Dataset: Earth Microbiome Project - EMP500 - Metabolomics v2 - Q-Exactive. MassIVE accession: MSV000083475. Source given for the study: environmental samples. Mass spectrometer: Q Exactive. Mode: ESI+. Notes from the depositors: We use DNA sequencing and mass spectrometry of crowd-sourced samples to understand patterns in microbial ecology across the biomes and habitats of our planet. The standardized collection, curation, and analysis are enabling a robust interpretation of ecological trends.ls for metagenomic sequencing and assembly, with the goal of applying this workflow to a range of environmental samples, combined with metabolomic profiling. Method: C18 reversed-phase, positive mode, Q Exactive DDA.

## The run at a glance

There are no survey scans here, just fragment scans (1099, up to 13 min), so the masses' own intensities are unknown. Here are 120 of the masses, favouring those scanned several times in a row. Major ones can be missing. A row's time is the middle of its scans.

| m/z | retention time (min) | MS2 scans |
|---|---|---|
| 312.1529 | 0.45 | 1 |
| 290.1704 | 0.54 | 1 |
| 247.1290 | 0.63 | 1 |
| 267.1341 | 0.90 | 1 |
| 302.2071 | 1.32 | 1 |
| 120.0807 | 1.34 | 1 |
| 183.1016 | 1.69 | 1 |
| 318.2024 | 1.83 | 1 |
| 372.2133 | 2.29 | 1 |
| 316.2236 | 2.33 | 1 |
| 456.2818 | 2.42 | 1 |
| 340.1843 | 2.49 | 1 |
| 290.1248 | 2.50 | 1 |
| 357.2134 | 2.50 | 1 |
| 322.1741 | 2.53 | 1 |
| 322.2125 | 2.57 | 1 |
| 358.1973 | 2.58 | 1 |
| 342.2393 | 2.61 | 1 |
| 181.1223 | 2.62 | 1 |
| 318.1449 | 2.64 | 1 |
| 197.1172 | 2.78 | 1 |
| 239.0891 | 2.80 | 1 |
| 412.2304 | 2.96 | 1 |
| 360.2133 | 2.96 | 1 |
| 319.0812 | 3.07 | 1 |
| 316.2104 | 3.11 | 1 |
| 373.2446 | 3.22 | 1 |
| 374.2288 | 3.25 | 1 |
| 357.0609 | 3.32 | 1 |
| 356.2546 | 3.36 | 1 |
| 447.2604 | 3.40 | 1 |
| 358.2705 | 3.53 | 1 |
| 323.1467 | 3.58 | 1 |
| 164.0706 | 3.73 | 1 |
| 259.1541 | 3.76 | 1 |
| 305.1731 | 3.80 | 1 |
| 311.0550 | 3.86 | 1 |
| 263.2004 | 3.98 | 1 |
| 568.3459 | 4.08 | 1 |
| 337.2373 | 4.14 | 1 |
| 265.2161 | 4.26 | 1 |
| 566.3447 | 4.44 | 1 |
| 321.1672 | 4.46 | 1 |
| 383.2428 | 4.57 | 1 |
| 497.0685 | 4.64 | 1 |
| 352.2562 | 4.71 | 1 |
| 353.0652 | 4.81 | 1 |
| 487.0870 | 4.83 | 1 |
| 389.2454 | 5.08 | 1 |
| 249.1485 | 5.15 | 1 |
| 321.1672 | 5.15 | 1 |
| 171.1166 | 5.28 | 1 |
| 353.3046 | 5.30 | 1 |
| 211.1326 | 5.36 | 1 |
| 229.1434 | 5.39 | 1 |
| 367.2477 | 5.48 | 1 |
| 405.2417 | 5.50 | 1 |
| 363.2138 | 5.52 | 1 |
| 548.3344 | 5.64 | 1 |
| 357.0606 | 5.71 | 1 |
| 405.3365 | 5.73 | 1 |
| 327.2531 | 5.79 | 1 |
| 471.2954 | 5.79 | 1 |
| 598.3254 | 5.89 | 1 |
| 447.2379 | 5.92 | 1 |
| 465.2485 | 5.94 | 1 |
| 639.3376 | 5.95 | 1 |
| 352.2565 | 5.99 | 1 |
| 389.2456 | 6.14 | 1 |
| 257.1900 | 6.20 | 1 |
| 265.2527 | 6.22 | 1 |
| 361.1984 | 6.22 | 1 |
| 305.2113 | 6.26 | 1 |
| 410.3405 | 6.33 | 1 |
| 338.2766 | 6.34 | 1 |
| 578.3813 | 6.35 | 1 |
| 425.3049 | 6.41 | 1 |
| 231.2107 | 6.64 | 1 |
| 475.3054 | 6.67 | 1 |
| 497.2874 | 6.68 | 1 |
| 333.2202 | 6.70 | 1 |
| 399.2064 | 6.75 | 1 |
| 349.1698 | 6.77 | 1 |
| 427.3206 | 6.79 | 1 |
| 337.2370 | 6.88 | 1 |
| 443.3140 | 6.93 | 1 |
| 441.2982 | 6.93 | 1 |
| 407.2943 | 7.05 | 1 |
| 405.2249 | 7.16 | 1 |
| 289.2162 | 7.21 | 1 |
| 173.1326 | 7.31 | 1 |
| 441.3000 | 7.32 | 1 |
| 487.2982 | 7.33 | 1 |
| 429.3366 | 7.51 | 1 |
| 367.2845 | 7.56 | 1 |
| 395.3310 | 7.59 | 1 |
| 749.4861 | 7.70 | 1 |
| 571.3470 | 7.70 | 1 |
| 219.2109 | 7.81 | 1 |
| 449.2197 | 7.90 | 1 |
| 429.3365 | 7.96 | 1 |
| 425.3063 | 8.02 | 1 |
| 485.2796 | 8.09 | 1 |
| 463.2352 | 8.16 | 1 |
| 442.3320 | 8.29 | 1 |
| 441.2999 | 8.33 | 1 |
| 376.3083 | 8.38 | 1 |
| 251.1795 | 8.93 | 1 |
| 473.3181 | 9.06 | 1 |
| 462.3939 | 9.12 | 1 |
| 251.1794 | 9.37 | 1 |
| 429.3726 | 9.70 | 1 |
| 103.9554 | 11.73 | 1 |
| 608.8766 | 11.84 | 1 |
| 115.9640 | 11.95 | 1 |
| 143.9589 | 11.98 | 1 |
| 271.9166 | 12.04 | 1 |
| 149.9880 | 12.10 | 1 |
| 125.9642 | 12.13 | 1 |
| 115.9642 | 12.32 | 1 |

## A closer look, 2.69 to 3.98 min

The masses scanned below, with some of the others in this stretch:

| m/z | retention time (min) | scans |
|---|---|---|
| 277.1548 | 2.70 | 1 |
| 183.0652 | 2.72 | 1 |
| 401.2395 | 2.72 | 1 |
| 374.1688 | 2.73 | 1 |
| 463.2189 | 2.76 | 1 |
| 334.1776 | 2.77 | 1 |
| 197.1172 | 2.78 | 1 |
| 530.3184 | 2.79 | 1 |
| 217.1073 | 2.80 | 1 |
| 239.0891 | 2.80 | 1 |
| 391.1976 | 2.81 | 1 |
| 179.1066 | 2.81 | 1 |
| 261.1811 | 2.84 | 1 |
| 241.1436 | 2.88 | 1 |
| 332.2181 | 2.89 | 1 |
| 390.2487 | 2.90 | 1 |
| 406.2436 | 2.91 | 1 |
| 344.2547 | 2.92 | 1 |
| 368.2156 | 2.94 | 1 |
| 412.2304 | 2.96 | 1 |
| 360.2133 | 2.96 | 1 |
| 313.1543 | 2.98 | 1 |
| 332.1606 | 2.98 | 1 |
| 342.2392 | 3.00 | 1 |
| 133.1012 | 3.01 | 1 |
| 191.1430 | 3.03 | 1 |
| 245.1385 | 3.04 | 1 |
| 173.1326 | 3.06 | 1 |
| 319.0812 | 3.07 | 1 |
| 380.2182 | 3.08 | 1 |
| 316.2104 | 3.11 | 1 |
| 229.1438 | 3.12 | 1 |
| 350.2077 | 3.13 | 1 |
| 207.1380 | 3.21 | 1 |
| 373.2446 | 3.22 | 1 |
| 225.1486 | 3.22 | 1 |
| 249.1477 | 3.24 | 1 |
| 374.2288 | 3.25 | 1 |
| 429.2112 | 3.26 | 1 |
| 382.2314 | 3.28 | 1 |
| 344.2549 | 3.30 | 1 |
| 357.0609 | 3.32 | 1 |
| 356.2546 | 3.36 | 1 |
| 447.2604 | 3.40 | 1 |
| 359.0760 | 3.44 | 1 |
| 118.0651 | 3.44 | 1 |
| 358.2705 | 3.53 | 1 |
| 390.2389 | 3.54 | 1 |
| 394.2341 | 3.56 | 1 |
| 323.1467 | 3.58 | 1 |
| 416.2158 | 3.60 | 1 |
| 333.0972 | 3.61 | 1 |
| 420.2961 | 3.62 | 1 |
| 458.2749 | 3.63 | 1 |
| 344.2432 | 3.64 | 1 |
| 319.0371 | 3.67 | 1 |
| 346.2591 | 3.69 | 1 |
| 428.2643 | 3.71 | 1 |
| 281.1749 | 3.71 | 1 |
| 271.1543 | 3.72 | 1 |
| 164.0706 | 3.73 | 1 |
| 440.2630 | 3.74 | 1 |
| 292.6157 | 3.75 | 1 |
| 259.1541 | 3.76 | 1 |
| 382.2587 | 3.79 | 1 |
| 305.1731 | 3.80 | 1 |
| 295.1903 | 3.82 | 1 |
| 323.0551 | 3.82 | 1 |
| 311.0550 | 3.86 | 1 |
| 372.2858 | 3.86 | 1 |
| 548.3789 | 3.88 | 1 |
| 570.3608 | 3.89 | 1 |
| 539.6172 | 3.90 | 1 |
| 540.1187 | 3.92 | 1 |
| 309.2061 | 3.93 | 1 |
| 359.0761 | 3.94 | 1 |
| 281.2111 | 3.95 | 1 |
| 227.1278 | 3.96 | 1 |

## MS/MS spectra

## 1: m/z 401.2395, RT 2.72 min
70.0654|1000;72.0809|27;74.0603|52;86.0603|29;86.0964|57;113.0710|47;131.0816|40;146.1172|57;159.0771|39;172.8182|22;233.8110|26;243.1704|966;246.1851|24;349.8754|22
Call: Likely formula C18H32N4O6 ([M+H]+, ion C18H33N4O6+). Class: Polypeptides.
Peak assignments:
  70.0654 = C4H8N+
  74.0603 = C3H8NO+
  86.0964 = C5H12N+
  113.0710 = C5H9N2O+
  146.1172 = C7H16NO2+
  243.1704 = C12H23N2O3+ loss of C6H10N2O3

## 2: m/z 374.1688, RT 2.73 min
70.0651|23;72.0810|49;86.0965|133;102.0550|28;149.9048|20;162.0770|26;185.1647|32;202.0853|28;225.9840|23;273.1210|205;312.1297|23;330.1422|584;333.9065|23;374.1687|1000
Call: Likely formula C17H25N3O5 ([M+Na]+, ion C17H25N3NaO5+). Class: Carboxylic acids and derivatives.
Peak assignments:
  70.0651 = C4H8N+
  72.0810 = C4H10N+
  86.0965 = C5H12N+
  102.0550 = C4H8NO2+
  162.0770 = C6H12NO4+
  185.1647 = C10H21N2O+ loss of C7H4NNaO4
  202.0853 = C12H12NO2+ loss of C5H13N2NaO3
  273.1210 = C13H18N2NaO3+ loss of C4H7NO2
  330.1422 = C15H21N3NaO4+ loss of C2H4O
  374.1687 = precursor

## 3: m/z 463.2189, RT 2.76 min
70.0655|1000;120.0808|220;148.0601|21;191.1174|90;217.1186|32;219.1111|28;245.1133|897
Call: Composition C22H31N4O7+; not identified further. Class: Polypeptides.
Peak assignments:
  70.0655 = C4H8N+
  120.0808 = C8H10N+
  191.1174 = C11H15N2O+
  245.1133 = C10H17N2O5+

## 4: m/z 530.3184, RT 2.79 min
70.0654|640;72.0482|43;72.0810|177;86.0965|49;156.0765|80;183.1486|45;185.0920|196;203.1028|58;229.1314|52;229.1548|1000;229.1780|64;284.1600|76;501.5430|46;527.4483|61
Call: By mass alone: 156.0765 C6H10N3O2+, 72.0810 C4H10N+, 70.0654 C4H8N+. Formula: undetermined. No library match.

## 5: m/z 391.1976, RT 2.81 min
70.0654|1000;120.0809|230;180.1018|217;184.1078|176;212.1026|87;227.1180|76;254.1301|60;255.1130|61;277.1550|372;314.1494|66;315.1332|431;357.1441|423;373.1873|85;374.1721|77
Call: Likely formula C19H26N4O5 ([M+H]+, ion C19H27N4O5+).
Possible structures for C19H26N4O5 [M+H]+ (probability):
  COC(=O)C(Cc1ccccc1)NC(=O)C1CCCN1C(=O)C(N)CC(N)=O (in silico) 21%
  something else 79%
Peak assignments:
  70.0654 = C4H8N+
  120.0809 = C8H10N+
  180.1018 = C10H14NO2+
  184.1078 = C8H14N3O2+
  212.1026 = C9H14N3O3+ loss of C10H13NO2
  227.1180 = C14H15N2O+ loss of C5H12N2O4
  255.1130 = C15H15N2O2+ loss of C4H12N2O3
  277.1550 = C15H21N2O3+ loss of C4H6N2O2
  314.1494 = C17H20N3O3+ loss of C2H7NO2
  315.1332 = C17H19N2O4+ loss of C2H8N2O
  373.1873 = C19H25N4O4+ loss of H2O
  374.1721 = C19H24N3O5+ loss of NH3

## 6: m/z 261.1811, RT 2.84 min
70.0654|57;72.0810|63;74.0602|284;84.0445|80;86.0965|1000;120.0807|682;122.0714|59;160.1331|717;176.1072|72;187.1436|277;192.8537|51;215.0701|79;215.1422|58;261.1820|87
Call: Likely formula C12H24N2O4 ([M+H]+, ion C12H25N2O4+). Class: Carboxylic acids and derivatives.
Possible structures for C12H24N2O4 [M+H]+ (probability):
  CCOC(=O)C(NC(=O)C(N)C(C)O)C(C)CC (in silico) 19%
  something else 81%
Peak assignments:
  70.0654 = C4H8N+ loss of C8H17NO4
  72.0810 = C4H10N+ loss of C8H15NO4
  74.0602 = C3H8NO+ loss of C9H17NO3
  84.0445 = C4H6NO+ loss of C8H19NO3
  86.0965 = C5H12N+ loss of C7H13NO4
  120.0807 = C8H10N+
  160.1331 = C8H18NO2+ loss of C4H7NO2
  176.1072 = C11H14NO+
  187.1436 = C9H19N2O2+ loss of C3H6O2
  261.1820 = precursor

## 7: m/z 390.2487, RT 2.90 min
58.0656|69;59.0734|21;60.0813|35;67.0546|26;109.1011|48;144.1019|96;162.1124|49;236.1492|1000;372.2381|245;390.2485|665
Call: Ion formula probably C19H36NO7+. This ion alone may not settle the call.
Peak assignments:
  58.0656 = C3H8N+
  109.1011 = C8H13+
  144.1019 = C7H14NO2+
  162.1124 = C7H16NO3+
  236.1492 = C10H22NO5+ loss of C9H14O2
  372.2381 = C19H34NO6+ loss of H2O
  390.2485 = precursor

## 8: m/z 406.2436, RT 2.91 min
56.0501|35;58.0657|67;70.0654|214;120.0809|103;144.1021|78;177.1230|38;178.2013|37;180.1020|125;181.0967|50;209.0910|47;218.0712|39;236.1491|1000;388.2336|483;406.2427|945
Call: Likely formula C19H35NO8 ([M+H]+, ion C19H36NO8+). Class: Fatty Acyls.
Peak assignments:
  58.0657 = C3H8N+
  70.0654 = C4H8N+
  120.0809 = C8H10N+
  144.1021 = C7H14NO2+
  180.1020 = C10H14NO2+
  236.1491 = C10H22NO5+ loss of C9H14O3
  388.2336 = C19H34NO7+ loss of H2O
  406.2427 = precursor

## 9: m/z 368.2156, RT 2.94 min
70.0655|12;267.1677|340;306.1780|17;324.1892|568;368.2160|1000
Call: Likely formula C16H31N3O5 ([M+Na]+, ion C16H31N3NaO5+). Class: Polypeptides.
Peak assignments:
  267.1677 = C12H24N2NaO3+ loss of C4H7NO2
  324.1892 = C14H27N3NaO4+ loss of C2H4O
  368.2160 = precursor

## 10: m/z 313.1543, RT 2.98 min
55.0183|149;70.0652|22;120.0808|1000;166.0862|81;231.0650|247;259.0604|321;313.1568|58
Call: [M+H]+ of C18H20N2O3: Phe-Phe, NC(Cc1ccccc1)C(=O)NC(Cc1ccccc1)C(=O)O, or an isomer much like it. Class: Carboxylic acids and derivatives.
Peak assignments:
  55.0183 = C3H3O+
  120.0808 = C8H10N+ loss of C10H11NO3
  166.0862 = C9H12NO2+ loss of C9H9NO
  313.1568 = precursor

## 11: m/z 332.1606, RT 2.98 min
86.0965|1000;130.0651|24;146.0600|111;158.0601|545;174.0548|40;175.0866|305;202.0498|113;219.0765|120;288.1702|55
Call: Composition C17H22N3O4+; not identified further. Class: Carboxylic acids and derivatives.
Peak assignments:
  86.0965 = C5H12N+
  146.0600 = C9H8NO+ loss of C8H14N2O3
  158.0601 = C10H8NO+ loss of C7H14N2O3
  174.0548 = C10H8NO2+ loss of C7H14N2O2
  175.0866 = C10H11N2O+ loss of C7H11NO3
  202.0498 = C11H8NO3+ loss of C6H14N2O
  219.0765 = C11H11N2O3+ loss of C6H11NO
  288.1702 = C16H22N3O2+ loss of CO2

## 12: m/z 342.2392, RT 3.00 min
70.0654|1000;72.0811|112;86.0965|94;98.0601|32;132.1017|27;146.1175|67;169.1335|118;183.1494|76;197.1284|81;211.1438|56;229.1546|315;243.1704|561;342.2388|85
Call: Likely formula C17H31N3O4 ([M+H]+, ion C17H32N3O4+).
Peak assignments:
  70.0654 = C4H8N+
  72.0811 = C4H10N+
  86.0965 = C5H12N+
  146.1175 = C7H16NO2+ loss of C10H16N2O2
  169.1335 = C9H17N2O+ loss of C8H15NO3
  183.1494 = C10H19N2O+ loss of C7H13NO3
  197.1284 = C10H17N2O2+ loss of C7H15NO2
  211.1438 = C11H19N2O2+ loss of C6H13NO2
  229.1546 = C11H21N2O3+ loss of C6H11NO
  243.1704 = C12H23N2O3+ loss of C5H9NO
  342.2388 = precursor

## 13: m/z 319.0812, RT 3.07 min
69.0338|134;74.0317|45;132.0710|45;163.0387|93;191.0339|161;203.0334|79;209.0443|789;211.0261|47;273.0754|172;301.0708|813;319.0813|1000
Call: Likely formula C16H14O7 ([M+H]+, ion C16H15O7+).
Peak assignments:
  69.0338 = C4H5O+
  163.0387 = C9H7O3+ loss of C7H8O4
  191.0339 = C10H7O4+ loss of C6H8O3
  203.0334 = C11H7O4+ loss of C5H8O3
  209.0443 = C10H9O5+ loss of C6H6O2
  273.0754 = C15H13O5+ loss of CH2O2
  301.0708 = C16H13O6+ loss of H2O
  319.0813 = precursor

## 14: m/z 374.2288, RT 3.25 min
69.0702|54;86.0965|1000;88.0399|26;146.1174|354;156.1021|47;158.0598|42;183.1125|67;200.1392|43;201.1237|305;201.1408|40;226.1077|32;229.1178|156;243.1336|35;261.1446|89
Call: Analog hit: H-Leu-Ile-OH | CCC(C)C(NC(=O)C(N)CC(C)C)C(=O)O | [M+H]+ | delta +129.0426 | +C5H7NO3. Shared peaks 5, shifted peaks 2. So [M+H]+ of C17H31N3O6. Treat the relationship as a lead only.
Peak assignments:
  69.0702 = C5H9+
  86.0965 = C5H12N+
  146.1174 = C7H16NO2+
  201.1237 = C9H17N2O3+ loss of C8H15NO3
  261.1446 = C11H21N2O5+ loss of C6H11NO

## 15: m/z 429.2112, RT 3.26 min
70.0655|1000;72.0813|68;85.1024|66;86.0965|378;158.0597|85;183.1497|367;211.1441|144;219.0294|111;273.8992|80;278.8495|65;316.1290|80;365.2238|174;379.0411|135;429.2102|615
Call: By mass alone: 86.0965 C5H12N+, 72.0813 C4H10N+, 70.0655 C4H8N+. Ranked ion formulas (unconfirmed): C20H30N4NaO5+, score 0.09. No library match.

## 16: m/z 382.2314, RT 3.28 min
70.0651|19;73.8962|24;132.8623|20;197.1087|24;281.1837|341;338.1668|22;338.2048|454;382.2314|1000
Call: Composition C17H33N3NaO5+; not identified further.
Possible structures for C17H33N3O5 [M+Na]+ (probability):
  CCC(C)C(NC(=O)C(N)C(C)O)C(=O)NC(C(=O)OC)C(C)CC (in silico) 8%
  CCC(C)C(NC(=O)C(N)C(C)O)C(=O)NC(CC(C)C)C(=O)OC (in silico) 3%
  CCC(C)C(NC(=O)C(CC(C)C)NC(=O)C(N)C(C)O)C(=O)OC (in silico) 3%
  something else 86%
Peak assignments:
  70.0651 = C4H8N+
  281.1837 = C13H26N2NaO3+ loss of C4H7NO2
  338.2048 = C15H29N3NaO4+ loss of C2H4O
  382.2314 = precursor

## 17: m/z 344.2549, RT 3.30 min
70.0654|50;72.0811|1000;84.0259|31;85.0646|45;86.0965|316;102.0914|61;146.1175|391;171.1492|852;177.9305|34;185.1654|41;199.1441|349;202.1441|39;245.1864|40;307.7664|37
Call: Likely formula C17H33N3O4 ([M+H]+, ion C17H34N3O4+). Class: Polypeptides.
Possible structures for C17H33N3O4 [M+H]+ (probability):
  CCC(C)C(NC(=O)C(NC(=O)C(N)C(C)C)C(C)C)C(=O)OC (in silico) 10%
  something else 90%
Peak assignments:
  70.0654 = C4H8N+
  72.0811 = C4H10N+
  85.0646 = C5H9O+
  86.0965 = C5H12N+
  102.0914 = C5H12NO+
  146.1175 = C7H16NO2+ loss of C10H18N2O2
  171.1492 = C9H19N2O+ loss of C8H15NO3
  185.1654 = C10H21N2O+ loss of C7H13NO3
  199.1441 = C10H19N2O2+ loss of C7H15NO2
  245.1864 = C12H25N2O3+ loss of C5H9NO

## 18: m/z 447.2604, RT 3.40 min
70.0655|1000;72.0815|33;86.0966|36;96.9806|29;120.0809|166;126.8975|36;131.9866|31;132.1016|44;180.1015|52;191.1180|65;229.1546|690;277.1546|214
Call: Likely formula C23H34N4O5 ([M+H]+, ion C23H35N4O5+). Class: Polypeptides.
Peak assignments:
  70.0655 = C4H8N+
  120.0809 = C8H10N+
  132.1016 = C6H14NO2+
  180.1015 = C10H14NO2+
  191.1180 = C11H15N2O+
  229.1546 = C11H21N2O3+
  277.1546 = C15H21N2O3+ loss of C8H14N2O2

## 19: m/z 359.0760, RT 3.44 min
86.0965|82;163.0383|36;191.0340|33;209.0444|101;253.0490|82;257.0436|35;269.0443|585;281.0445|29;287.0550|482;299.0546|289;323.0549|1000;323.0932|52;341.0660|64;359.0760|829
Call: Likely formula C18H14O8 ([M+H]+, ion C18H15O8+).
Peak assignments:
  209.0444 = C10H9O5+ loss of C8H6O3
  253.0490 = C15H9O4+ loss of C3H6O4
  269.0443 = C15H9O5+ loss of C3H6O3
  287.0550 = C15H11O6+ loss of C3H4O2
  299.0546 = C16H11O6+ loss of C2H4O2
  323.0549 = C18H11O6+ loss of 2 H2O
  341.0660 = C18H13O7+ loss of H2O
  359.0760 = precursor

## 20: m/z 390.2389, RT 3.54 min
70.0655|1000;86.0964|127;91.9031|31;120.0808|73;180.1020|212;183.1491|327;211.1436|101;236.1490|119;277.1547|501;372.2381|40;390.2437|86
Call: Likely formula C21H31N3O4 ([M+H]+, ion C21H32N3O4+).
Possible structures for C21H31N3O4 [M+H]+ (probability):
  COC(=O)C(Cc1ccccc1)NC(=O)C1CCCN1C(=O)C(N)CC(C)C (in silico) 20%
  something else 80%
Peak assignments:
  70.0655 = C4H8N+
  86.0964 = C5H12N+
  120.0808 = C8H10N+
  180.1020 = C10H14NO2+
  183.1491 = C10H19N2O+
  211.1436 = C11H19N2O2+ loss of C10H13NO2
  277.1547 = C15H21N2O3+ loss of C6H11NO

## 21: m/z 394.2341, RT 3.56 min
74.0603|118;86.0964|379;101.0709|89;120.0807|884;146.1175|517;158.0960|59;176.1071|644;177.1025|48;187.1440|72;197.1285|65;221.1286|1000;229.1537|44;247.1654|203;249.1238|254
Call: Likely formula C20H31N3O5 ([M+H]+, ion C20H32N3O5+).
Possible structures for C20H31N3O5 [M+H]+ (probability):
  COC(=O)C(CC(C)C)NC(=O)C(Cc1ccccc1)NC(=O)C(N)C(C)O (in silico) 15%
  CCC(C)C(NC(=O)C(Cc1ccccc1)NC(=O)C(N)C(C)O)C(=O)OC (in silico) 6%
  something else 79%
Peak assignments:
  74.0603 = C3H8NO+
  86.0964 = C5H12N+
  101.0709 = C4H9N2O+
  120.0807 = C8H10N+
  146.1175 = C7H16NO2+
  158.0960 = C11H12N+
  176.1071 = C11H14NO+
  177.1025 = C10H13N2O+
  187.1440 = C9H19N2O2+
  197.1285 = C10H17N2O2+ loss of C10H15NO3
  221.1286 = C12H17N2O2+ loss of C8H15NO3
  229.1537 = C11H21N2O3+ loss of C9H11NO2
  247.1654 = C11H23N2O4+ loss of C9H9NO
  249.1238 = C13H17N2O3+ loss of C7H15NO2

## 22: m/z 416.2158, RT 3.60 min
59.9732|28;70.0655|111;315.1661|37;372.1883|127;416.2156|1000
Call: Appears at about the same time as scan 21, and together they fit one molecule, C20H31N3O5, as [M+H]+ there and [M+Na]+ here. The ion is then C20H31N3NaO5+.
Peak assignments:
  70.0655 = C4H8N+
  372.1883 = C18H27N3NaO4+ loss of C2H4O
  416.2156 = precursor

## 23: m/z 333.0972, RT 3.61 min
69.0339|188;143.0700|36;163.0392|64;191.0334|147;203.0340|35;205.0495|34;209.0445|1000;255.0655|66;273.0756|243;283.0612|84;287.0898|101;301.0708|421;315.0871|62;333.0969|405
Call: Likely formula C17H16O7 ([M+H]+, ion C17H17O7+).
Peak assignments:
  69.0339 = C4H5O+
  163.0392 = C9H7O3+ loss of C8H10O4
  191.0334 = C10H7O4+ loss of C7H10O3
  209.0445 = C10H9O5+ loss of C7H8O2
  255.0655 = C15H11O4+ loss of C2H6O3
  273.0756 = C15H13O5+ loss of C2H4O2
  301.0708 = C16H13O6+ loss of CH4O
  315.0871 = C17H15O6+ loss of H2O
  333.0969 = precursor

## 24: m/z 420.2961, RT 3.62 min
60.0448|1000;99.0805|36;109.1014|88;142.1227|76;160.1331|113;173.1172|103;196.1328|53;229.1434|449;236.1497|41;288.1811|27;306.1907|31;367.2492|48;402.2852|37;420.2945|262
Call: Formula C21H41NO7 ([M+H]+), rings plus double bonds: 2. No structure assigned.
Peak assignments:
  60.0448 = C2H6NO+
  109.1014 = C8H13+
  142.1227 = C8H16NO+
  160.1331 = C8H18NO2+
  173.1172 = C9H17O3+
  196.1328 = C11H18NO2+
  229.1434 = C12H21O4+ loss of C9H21NO3
  236.1497 = C10H22NO5+ loss of C11H20O2
  367.2492 = C21H35O5+ loss of 2 H2O + NH3
  420.2945 = precursor

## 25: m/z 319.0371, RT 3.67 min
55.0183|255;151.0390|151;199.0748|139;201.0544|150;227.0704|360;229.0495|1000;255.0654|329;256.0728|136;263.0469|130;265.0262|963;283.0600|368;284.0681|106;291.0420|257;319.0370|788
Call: Composition C16H12ClO5+; not identified further.
Peak assignments:
  55.0183 = C3H3O+
  151.0390 = C8H7O3+ loss of C8H5ClO2
  199.0748 = C13H11O2+ loss of C3HClO3
  201.0544 = C12H9O3+ loss of C4H3ClO2
  227.0704 = C14H11O3+ loss of C2HClO2
  229.0495 = C13H9O4+ loss of C3H3ClO
  255.0654 = C15H11O4+ loss of CHClO
  256.0728 = C15H12O4+•
  263.0469 = C14H12ClO3+ loss of C2O2
  265.0262 = C13H10ClO4+ loss of C3H2O
  283.0600 = C16H11O5+ loss of HCl
  284.0681 = C16H12O5+•
  291.0420 = C15H12ClO4+ loss of CO
  319.0370 = precursor

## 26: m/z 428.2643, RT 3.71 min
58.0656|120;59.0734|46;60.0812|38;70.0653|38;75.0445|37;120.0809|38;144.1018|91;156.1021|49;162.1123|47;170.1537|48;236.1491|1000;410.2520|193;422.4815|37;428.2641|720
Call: Ion formula probably C22H38NO7+.
Peak assignments:
  58.0656 = C3H8N+
  144.1018 = C7H14NO2+
  156.1021 = C8H14NO2+
  162.1123 = C7H16NO3+
  170.1537 = C10H20NO+
  236.1491 = C10H22NO5+ loss of C12H16O2
  428.2641 = precursor

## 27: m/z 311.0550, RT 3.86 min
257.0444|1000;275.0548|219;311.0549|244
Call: Ion formula probably C17H11O6+.
Peak assignments:
  257.0444 = C14H9O5+ loss of C3H2O
  311.0549 = precursor

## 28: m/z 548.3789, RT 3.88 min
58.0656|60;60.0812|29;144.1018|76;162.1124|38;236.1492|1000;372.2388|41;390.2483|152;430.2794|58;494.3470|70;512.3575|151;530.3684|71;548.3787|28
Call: Likely formula C28H53NO9 ([M+H]+, ion C28H54NO9+).
Peak assignments:
  58.0656 = C3H8N+
  144.1018 = C7H14NO2+
  236.1492 = C10H22NO5+
  372.2388 = C19H34NO6+ loss of C9H20O3
  390.2483 = C19H36NO7+ loss of C9H18O2
  430.2794 = C22H40NO7+ loss of C6H14O2
  494.3470 = C28H48NO6+ loss of 3 H2O
  512.3575 = C28H50NO7+ loss of 2 H2O
  530.3684 = C28H52NO8+ loss of H2O
  548.3787 = precursor

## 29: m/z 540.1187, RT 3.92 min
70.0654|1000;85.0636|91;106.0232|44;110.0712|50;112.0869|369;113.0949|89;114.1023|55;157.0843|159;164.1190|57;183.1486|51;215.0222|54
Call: By mass alone: 114.1023 C5H12N3+, 112.0869 C5H10N3+, 70.0654 C4H8N+. Formula: undetermined. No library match.

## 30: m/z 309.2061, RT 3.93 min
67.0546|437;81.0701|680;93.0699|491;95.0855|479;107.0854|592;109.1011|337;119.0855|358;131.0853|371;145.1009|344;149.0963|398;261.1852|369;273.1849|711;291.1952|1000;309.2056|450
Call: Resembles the [M+H-H2O]+ spectrum of alprostadil (CCCCCC(O)C=CC1C(O)CC(=O)C1CCCCCCC(=O)O, m/z 337.2373); the precursor differs by -C2H4. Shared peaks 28, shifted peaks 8. Ion formula C18H29O4+. The link is tentative.
Peak assignments:
  67.0546 = C5H7+
  81.0701 = C6H9+
  93.0699 = C7H9+
  95.0855 = C7H11+
  107.0854 = C8H11+
  109.1011 = C8H13+
  119.0855 = C9H11+ loss of C9H18O4
  131.0853 = C10H11+ loss of C8H18O4
  145.1009 = C11H13+ loss of C7H16O4
  261.1852 = C17H25O2+ loss of CH4O2
  273.1849 = C18H25O2+ loss of 2 H2O
  291.1952 = C18H27O3+ loss of H2O
  309.2056 = precursor

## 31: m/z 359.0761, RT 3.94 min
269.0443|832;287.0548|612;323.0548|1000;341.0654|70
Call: Composition C18H15O8+; not identified further.
Peak assignments:
  269.0443 = C15H9O5+ loss of C3H6O3
  287.0548 = C15H11O6+ loss of C3H4O2
  323.0548 = C18H11O6+ loss of 2 H2O
  341.0654 = C18H13O7+ loss of H2O

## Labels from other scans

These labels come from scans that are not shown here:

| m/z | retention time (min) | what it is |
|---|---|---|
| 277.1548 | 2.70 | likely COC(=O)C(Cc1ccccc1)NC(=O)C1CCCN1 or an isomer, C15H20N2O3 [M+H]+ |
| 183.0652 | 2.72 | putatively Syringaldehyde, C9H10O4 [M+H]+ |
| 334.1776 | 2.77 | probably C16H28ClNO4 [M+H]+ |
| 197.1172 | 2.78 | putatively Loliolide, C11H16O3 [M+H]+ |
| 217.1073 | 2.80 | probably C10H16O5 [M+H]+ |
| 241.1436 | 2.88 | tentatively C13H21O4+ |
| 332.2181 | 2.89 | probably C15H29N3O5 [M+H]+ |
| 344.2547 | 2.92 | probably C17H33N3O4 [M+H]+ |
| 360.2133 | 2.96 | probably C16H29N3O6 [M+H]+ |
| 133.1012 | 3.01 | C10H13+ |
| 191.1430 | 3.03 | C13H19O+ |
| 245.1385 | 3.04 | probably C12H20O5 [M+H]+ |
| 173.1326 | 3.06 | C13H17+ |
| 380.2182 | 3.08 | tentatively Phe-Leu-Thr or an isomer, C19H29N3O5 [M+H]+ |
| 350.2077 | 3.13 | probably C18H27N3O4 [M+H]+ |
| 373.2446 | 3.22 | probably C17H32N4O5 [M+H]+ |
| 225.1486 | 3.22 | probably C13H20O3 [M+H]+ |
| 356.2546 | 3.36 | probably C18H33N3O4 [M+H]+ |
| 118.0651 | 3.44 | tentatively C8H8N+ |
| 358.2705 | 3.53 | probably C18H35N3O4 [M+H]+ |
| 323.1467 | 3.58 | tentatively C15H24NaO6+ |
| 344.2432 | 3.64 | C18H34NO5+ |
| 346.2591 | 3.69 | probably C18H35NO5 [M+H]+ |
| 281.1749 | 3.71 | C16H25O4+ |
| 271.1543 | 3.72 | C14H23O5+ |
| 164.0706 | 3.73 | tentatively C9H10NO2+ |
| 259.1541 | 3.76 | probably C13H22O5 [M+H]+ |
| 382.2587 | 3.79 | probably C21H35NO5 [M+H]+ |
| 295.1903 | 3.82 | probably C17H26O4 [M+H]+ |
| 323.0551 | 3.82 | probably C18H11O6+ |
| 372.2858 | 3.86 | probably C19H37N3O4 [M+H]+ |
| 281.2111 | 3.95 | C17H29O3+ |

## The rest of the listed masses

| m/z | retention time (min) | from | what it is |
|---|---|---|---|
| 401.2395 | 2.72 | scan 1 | probably C18H32N4O6 [M+H]+ |
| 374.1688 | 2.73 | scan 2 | probably C17H25N3O5 [M+Na]+ |
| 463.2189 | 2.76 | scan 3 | C22H31N4O7+ |
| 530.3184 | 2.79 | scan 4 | unknown |
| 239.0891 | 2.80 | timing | probably [M+Na]+ of the molecule that gives 217.1073 (C10H16O5) |
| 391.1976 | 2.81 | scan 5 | probably C19H26N4O5 [M+H]+ |
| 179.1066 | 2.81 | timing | probably [M+H-H2O]+ of the molecule that gives 197.1172 (putatively Loliolide) |
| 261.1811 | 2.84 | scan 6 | probably C12H24N2O4 [M+H]+ |
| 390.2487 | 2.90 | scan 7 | tentatively C19H36NO7+ |
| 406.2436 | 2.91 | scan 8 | probably C19H35NO8 [M+H]+ |
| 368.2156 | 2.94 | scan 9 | probably C16H31N3O5 [M+Na]+ |
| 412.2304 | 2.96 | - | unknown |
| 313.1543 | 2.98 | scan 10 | Phe-Phe or an isomer, C18H20N2O3 [M+H]+ |
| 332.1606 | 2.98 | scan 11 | C17H22N3O4+ |
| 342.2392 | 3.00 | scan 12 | probably C17H31N3O4 [M+H]+ |
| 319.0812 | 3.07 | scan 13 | probably C16H14O7 [M+H]+ |
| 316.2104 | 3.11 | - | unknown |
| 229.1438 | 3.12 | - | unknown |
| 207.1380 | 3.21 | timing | probably [M+H-H2O]+ of the molecule that gives 225.1486 (C13H20O3) |
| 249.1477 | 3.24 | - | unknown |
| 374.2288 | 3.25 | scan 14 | probably C17H31N3O6 [M+H]+ |
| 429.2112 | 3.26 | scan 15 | unknown |
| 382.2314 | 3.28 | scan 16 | C17H33N3NaO5+ |
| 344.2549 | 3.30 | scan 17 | probably C17H33N3O4 [M+H]+ |
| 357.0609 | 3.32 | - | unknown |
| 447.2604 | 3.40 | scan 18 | probably C23H34N4O5 [M+H]+ |
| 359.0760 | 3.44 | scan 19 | probably C18H14O8 [M+H]+ |
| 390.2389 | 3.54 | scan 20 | probably C21H31N3O4 [M+H]+ |
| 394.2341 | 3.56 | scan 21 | probably C20H31N3O5 [M+H]+ |
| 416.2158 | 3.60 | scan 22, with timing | probably [M+Na]+ of the molecule that gives 394.2341 (C20H31N3O5) |
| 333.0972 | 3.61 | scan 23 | probably C17H16O7 [M+H]+ |
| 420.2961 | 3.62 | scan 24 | probably C21H41NO7 [M+H]+ |
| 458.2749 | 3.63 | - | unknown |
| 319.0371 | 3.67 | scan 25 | C16H12ClO5+ |
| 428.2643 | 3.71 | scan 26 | tentatively C22H38NO7+ |
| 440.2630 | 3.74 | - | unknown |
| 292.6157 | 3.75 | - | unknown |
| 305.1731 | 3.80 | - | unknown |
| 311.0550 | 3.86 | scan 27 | tentatively C17H11O6+ |
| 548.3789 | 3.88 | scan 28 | probably C28H53NO9 [M+H]+ |
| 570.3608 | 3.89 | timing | probably [M+Na]+ of the molecule that gives 548.3789 (C28H53NO9) |
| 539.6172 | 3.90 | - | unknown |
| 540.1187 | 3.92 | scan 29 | unknown |
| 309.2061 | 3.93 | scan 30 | C18H29O4+ |
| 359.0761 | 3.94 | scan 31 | C18H15O8+ |
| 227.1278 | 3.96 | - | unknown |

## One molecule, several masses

- At 2.78 min, 2 masses probably come from one molecule, putatively Loliolide (C11H16O3): 197.1172 [M+H]+ and 179.1066 [M+H-H2O]+.
- At 2.80 min, 2 masses probably come from one molecule, C10H16O5: 217.1073 [M+H]+ and 239.0891 [M+Na]+.
- At 3.22 min, 2 masses probably come from one molecule, C13H20O3: 225.1486 [M+H]+ and 207.1380 [M+H-H2O]+.
- At 3.56 min, 2 masses probably come from one molecule, C20H31N3O5: 394.2341 [M+H]+ and 416.2158 [M+Na]+.
- At 3.88 min, 2 masses probably come from one molecule, C28H53NO9: 548.3789 [M+H]+ and 570.3608 [M+Na]+.